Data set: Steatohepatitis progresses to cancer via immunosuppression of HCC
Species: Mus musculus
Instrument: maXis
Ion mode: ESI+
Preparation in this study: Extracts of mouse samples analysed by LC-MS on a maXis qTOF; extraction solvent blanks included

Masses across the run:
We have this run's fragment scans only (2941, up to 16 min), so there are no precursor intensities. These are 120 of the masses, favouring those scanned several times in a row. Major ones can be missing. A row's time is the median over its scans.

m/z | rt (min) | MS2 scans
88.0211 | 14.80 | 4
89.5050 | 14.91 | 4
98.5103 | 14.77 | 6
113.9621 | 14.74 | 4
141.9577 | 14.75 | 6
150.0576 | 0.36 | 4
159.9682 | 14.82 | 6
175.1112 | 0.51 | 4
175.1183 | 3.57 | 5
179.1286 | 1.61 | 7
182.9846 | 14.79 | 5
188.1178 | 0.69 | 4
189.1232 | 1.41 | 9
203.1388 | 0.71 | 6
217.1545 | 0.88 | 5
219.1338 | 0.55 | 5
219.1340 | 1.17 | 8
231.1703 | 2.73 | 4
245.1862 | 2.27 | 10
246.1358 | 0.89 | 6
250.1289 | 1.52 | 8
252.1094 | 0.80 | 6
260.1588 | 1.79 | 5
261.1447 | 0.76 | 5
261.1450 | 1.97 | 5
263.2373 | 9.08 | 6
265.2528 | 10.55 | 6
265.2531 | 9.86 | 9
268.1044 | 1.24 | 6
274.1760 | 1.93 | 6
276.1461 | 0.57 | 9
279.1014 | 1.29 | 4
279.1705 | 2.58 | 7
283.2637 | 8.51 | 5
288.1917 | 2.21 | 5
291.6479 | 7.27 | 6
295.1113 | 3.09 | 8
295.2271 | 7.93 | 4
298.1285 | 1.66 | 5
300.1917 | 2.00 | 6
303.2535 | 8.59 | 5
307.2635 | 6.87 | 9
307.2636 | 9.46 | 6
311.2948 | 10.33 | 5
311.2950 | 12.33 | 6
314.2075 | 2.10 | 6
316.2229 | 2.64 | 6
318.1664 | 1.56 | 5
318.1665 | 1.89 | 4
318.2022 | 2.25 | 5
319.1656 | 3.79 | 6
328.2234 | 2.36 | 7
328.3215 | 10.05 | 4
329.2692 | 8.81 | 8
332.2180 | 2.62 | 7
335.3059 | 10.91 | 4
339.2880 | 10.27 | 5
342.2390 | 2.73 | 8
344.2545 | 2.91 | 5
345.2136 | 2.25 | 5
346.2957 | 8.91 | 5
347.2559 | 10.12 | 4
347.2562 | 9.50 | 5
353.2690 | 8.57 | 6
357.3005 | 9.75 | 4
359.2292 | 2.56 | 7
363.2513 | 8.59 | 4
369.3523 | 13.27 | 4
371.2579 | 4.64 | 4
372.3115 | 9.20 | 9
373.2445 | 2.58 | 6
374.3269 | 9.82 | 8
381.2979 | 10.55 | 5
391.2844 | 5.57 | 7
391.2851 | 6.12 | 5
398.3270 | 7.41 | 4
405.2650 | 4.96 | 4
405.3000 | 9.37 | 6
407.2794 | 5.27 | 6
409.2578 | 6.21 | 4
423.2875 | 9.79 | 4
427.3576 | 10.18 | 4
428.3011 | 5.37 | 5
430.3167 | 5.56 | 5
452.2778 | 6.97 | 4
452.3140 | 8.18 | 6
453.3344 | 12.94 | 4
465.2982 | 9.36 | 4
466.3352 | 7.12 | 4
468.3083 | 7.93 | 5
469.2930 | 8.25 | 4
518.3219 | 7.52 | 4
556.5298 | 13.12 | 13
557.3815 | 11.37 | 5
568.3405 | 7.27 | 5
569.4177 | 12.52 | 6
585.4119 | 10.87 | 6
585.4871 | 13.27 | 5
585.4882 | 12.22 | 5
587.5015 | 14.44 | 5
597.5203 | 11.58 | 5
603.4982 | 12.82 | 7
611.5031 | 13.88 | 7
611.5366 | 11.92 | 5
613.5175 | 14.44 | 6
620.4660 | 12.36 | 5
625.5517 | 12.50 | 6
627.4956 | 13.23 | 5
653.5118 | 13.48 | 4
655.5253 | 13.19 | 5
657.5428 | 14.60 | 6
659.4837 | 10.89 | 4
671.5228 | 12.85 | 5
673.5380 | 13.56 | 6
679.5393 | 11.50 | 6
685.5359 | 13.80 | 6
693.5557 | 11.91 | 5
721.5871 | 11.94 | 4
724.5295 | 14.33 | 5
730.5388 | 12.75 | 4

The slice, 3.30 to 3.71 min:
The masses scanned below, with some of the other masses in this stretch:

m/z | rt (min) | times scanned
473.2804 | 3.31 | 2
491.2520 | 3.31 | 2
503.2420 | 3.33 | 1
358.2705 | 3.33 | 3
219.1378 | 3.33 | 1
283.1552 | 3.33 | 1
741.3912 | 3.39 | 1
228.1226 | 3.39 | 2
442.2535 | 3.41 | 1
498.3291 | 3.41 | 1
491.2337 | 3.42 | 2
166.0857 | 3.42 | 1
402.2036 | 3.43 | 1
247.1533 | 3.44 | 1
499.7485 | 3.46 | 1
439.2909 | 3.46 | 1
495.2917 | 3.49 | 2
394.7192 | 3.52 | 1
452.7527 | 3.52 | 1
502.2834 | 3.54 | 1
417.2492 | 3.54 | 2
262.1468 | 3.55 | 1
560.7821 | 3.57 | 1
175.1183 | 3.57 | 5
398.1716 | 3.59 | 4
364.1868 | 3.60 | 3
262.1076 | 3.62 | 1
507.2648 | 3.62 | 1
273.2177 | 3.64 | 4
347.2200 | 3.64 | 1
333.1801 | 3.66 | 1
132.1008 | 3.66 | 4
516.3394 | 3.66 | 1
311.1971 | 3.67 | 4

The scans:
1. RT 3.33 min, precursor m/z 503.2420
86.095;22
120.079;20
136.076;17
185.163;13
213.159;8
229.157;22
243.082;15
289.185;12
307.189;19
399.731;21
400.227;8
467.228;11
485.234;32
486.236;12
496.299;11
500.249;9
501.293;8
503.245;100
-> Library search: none. Formula: undetermined. Fragments with one fitting formula: 136.076 C8H10NO+.

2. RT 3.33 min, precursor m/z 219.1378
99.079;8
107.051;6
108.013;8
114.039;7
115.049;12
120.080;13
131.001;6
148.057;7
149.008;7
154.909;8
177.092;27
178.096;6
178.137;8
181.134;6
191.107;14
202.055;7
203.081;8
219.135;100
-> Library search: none. Formula: undetermined.

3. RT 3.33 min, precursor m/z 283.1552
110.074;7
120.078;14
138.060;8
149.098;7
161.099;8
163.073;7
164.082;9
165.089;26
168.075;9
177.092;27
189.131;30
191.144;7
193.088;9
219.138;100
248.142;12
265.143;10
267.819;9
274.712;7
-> Ion formula probably C15H23O5+.

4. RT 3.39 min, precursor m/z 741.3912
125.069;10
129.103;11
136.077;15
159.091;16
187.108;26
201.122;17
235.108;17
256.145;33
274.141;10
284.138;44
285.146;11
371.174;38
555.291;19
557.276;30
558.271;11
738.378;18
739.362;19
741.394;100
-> Likely formula C36H52N8O9 ([M+H]+, ion C36H53N8O9+). A better scan would help confirm this. (p = 0.82)

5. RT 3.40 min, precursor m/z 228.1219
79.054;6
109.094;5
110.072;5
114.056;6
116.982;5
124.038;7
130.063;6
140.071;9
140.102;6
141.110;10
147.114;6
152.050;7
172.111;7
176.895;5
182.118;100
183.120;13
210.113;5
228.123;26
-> Ion formula probably C11H18NO4+. A better scan would help confirm this.

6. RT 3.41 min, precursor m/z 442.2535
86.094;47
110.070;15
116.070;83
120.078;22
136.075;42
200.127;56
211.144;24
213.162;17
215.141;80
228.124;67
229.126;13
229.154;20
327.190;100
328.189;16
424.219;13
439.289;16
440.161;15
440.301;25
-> Tentatively COC(=O)CCC(=O)NC(CC(C)C)C(=O)NC(C(=O)N1CCCC1C(=O)O)C(C)C or a related isomer (C21H35N3O7, [M+H]+). (p = 0.51).
Chance of each structure for C21H35N3O7 [M+H]+: COC(=O)CCC(=O)NC(CC(C)C)C(=O)NC(C(=O)N1CCCC1C(=O)O)C(C)C (11%); CC(C)CC(NC(=O)CCCC(=O)O)C(=O)NC(C(=O)N1CCCC1C(=O)O)C(C)C (in silico) (3%); not listed (86%)

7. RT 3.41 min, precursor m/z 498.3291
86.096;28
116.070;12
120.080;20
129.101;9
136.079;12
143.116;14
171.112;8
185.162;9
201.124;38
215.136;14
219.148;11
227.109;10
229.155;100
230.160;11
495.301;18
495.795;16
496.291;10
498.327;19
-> Fragments: 229.155 C11H21N2O3+, 219.148 C13H19N2O+, 129.101 C6H13N2O+, 120.080 C8H10N+, 116.070 C5H10NO2+, 86.096 C5H12N+. Ion formula probably C24H44N5O6+. (p = 0.59)

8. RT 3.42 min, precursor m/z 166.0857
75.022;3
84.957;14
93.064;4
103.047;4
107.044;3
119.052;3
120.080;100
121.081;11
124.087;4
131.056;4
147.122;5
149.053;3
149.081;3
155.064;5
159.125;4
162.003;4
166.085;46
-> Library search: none. Ranked ion formulas (unconfirmed): C9H12NO2+, score 0.37. Losses from the precursor: CH2O2 to 120.080. Fragments with one fitting formula: 120.080 C8H10N+.

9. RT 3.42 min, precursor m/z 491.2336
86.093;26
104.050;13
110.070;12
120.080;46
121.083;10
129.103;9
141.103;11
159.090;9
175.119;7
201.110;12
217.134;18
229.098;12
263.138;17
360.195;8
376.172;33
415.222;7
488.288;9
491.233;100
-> Likely formula C24H34N4O5S ([M+H]+, ion C24H35N4O5S+). (p = 0.87).
Chance of each structure for C24H34N4O5S [M+H]+: CSCCC(N)C(=O)N1CCCC1C(=O)NC(Cc1ccccc1)C(=O)N1CCCC1C(=O)O (in silico) (22%); not listed (78%)

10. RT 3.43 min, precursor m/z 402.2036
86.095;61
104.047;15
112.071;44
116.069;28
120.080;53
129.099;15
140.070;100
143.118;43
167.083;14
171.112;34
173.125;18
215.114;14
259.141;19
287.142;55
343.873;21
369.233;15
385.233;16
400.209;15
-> Ion formula probably C21H28N3O5+. A better scan would help confirm this.

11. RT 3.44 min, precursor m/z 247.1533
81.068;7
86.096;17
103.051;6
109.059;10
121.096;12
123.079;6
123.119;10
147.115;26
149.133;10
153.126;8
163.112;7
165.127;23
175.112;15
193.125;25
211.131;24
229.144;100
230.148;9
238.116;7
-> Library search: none. Formula: undetermined. Losses from the precursor: 2 H2O to 211.131. Fragments with one fitting formula: 86.096 C5H12N+.

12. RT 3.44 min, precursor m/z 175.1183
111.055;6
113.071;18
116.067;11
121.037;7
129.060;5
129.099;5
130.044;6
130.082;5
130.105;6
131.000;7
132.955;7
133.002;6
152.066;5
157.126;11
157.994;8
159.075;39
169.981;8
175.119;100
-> Ion formula C6H15N4O2+; adduct and structure open. Possibly formed in the source.

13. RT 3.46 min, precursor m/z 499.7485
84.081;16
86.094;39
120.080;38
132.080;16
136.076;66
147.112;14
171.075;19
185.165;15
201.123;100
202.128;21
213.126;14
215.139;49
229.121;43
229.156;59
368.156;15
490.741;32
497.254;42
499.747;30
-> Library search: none. Formula: undetermined. Fragments with one fitting formula: 171.075 C7H11N2O3+, 147.112 C6H15N2O2+, 132.080 C9H10N+, 120.080 C8H10N+, 84.081 C5H10N+.

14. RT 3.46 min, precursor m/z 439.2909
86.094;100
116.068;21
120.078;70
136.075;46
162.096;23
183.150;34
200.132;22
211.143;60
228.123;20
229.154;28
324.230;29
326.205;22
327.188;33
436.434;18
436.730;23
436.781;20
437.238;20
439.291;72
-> Ion formula C22H39N4O5+; adduct and structure open. A better scan would help confirm this.

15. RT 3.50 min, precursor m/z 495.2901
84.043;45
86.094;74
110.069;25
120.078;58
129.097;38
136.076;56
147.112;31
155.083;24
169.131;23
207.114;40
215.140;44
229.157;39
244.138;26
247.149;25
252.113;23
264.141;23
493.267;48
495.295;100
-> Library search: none. Formula: undetermined. Fragments with one fitting formula: 147.112 C6H15N2O2+, 136.076 C8H10NO+.

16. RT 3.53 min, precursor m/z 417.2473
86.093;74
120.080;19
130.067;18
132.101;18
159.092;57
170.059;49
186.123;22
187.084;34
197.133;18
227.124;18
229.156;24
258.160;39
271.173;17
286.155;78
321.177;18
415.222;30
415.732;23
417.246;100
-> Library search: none. Formula: undetermined. Fragments with one fitting formula: 132.101 C6H14NO2+, 120.080 C8H10N+.

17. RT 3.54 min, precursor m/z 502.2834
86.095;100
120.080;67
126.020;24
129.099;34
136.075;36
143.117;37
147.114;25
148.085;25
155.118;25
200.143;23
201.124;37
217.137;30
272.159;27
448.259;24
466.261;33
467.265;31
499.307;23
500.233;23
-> Ion formula C25H44NO7S+; adduct and structure open. A better scan would help confirm this.

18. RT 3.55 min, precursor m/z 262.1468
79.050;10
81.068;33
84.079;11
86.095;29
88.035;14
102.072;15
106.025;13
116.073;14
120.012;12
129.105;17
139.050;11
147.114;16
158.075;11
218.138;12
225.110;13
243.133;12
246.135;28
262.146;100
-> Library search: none. Formula: undetermined.

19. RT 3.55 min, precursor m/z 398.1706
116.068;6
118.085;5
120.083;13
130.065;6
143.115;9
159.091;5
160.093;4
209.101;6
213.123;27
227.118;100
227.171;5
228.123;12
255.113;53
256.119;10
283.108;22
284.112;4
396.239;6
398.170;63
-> Ion formula C21H24N3O5+; adduct and structure open. A better scan would help confirm this.

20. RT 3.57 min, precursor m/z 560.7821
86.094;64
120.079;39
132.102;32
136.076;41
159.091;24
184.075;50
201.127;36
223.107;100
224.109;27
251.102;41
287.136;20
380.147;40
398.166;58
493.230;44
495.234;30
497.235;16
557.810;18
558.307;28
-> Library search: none. Formula: undetermined. Fragments with one fitting formula: 159.091 C10H11N2+, 136.076 C8H10NO+, 132.102 C6H14NO2+.

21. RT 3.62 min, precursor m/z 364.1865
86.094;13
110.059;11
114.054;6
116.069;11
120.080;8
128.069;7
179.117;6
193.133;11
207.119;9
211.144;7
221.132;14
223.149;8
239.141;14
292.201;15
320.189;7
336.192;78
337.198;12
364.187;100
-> Ion formula C18H26N3O5+; adduct and structure open. A better scan would help confirm this.

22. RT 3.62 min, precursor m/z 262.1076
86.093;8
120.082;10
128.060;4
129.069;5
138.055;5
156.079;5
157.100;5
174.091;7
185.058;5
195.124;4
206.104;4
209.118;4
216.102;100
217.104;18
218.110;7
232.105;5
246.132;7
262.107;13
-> Ion formula probably C14H16NO4+.

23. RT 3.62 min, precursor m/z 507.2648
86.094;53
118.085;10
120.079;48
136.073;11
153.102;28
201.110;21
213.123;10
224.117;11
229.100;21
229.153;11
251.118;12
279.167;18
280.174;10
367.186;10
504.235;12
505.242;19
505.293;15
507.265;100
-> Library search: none. Formula: undetermined. Fragments with one fitting formula: 153.102 C8H13N2O+.

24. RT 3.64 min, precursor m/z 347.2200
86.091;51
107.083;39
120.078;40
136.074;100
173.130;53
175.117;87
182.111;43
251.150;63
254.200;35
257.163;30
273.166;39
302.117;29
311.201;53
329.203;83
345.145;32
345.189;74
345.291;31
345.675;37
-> Ion formula C21H31O4+; adduct and structure open. A better scan would help confirm this. Some main peaks are unassigned, so the spectrum may be mixed.

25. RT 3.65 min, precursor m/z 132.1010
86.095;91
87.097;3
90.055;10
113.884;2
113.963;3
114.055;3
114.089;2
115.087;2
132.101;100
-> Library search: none. Formula: undetermined. Losses from the precursor: CH2O2 to 86.095. Fragments with one fitting formula: 90.055 C3H8NO2+.

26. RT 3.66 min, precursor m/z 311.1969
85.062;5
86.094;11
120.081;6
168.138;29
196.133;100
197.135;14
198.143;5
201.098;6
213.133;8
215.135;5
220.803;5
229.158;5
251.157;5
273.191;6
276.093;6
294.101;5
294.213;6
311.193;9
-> Likely formula C16H26N2O4 ([M+H]+, ion C16H27N2O4+). (p = 0.78)

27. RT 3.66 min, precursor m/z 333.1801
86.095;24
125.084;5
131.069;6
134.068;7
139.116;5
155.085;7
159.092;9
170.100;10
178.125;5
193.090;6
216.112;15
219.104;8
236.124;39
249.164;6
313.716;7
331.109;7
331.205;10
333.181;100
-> Comes out with scan 26, and the two masses fit one molecule, C16H26N2O4, as [M+H]+ there and [M+Na]+ here. From this scan alone: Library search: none. Formula: undetermined. Fragments with one fitting formula: 155.085 C12H11+.

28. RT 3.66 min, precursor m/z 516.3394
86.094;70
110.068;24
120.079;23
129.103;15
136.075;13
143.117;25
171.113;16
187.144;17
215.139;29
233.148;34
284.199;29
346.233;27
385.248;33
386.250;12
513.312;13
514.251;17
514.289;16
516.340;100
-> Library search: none. Formula: undetermined. Fragments with one fitting formula: 143.117 C7H15N2O+.

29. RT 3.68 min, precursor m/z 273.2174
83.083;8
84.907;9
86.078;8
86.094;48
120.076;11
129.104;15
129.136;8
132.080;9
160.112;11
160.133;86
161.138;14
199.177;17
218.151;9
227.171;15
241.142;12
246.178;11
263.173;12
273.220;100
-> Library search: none. Formula: undetermined.

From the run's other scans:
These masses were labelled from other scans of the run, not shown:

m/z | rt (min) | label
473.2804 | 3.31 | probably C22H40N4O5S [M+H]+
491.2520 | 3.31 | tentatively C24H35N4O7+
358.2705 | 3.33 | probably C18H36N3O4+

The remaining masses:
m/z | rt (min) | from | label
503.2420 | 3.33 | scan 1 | unlabelled
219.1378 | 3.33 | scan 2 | unlabelled
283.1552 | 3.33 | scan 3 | tentatively C15H23O5+
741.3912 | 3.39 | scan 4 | probably C36H52N8O9 [M+H]+
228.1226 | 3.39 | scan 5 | tentatively C11H18NO4+
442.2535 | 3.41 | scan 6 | tentatively COC(=O)CCC(=O)NC(CC(C)C)C(=O)NC(C(=O)N1CCCC1C(=O)O)C(C)C or an isomer, C21H35N3O7 [M+H]+
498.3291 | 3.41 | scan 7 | tentatively C24H44N5O6+
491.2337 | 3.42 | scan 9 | probably C24H34N4O5S [M+H]+
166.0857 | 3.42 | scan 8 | unlabelled
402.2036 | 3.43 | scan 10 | tentatively C21H28N3O5+
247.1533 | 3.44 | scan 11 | unlabelled
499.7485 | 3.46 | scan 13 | unlabelled
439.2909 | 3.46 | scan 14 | probably C22H39N4O5+
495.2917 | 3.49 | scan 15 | unlabelled
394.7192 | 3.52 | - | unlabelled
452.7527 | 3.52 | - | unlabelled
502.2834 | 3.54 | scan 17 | probably C25H44NO7S+
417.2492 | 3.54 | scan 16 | unlabelled
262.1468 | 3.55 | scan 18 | unlabelled
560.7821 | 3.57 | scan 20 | unlabelled
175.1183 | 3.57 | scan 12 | probably C6H15N4O2+
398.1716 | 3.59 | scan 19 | probably C21H24N3O5+
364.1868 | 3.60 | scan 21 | probably C18H26N3O5+
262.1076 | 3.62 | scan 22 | tentatively C14H16NO4+
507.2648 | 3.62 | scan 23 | unlabelled
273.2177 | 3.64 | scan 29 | unlabelled
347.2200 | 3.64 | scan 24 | probably C21H31O4+ (the spectrum may be mixed)
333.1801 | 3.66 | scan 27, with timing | probably [M+Na]+ of the molecule that gives 311.1971 (C16H26N2O4)
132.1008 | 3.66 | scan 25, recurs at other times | unlabelled (perhaps background, or a peak's tail)
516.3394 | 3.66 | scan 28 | unlabelled
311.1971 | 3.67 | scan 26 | probably C16H26N2O4 [M+H]+

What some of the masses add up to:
- At 3.67 min, 2 masses probably come from one molecule, C16H26N2O4: 311.1971 [M+H]+ and 333.1801 [M+Na]+.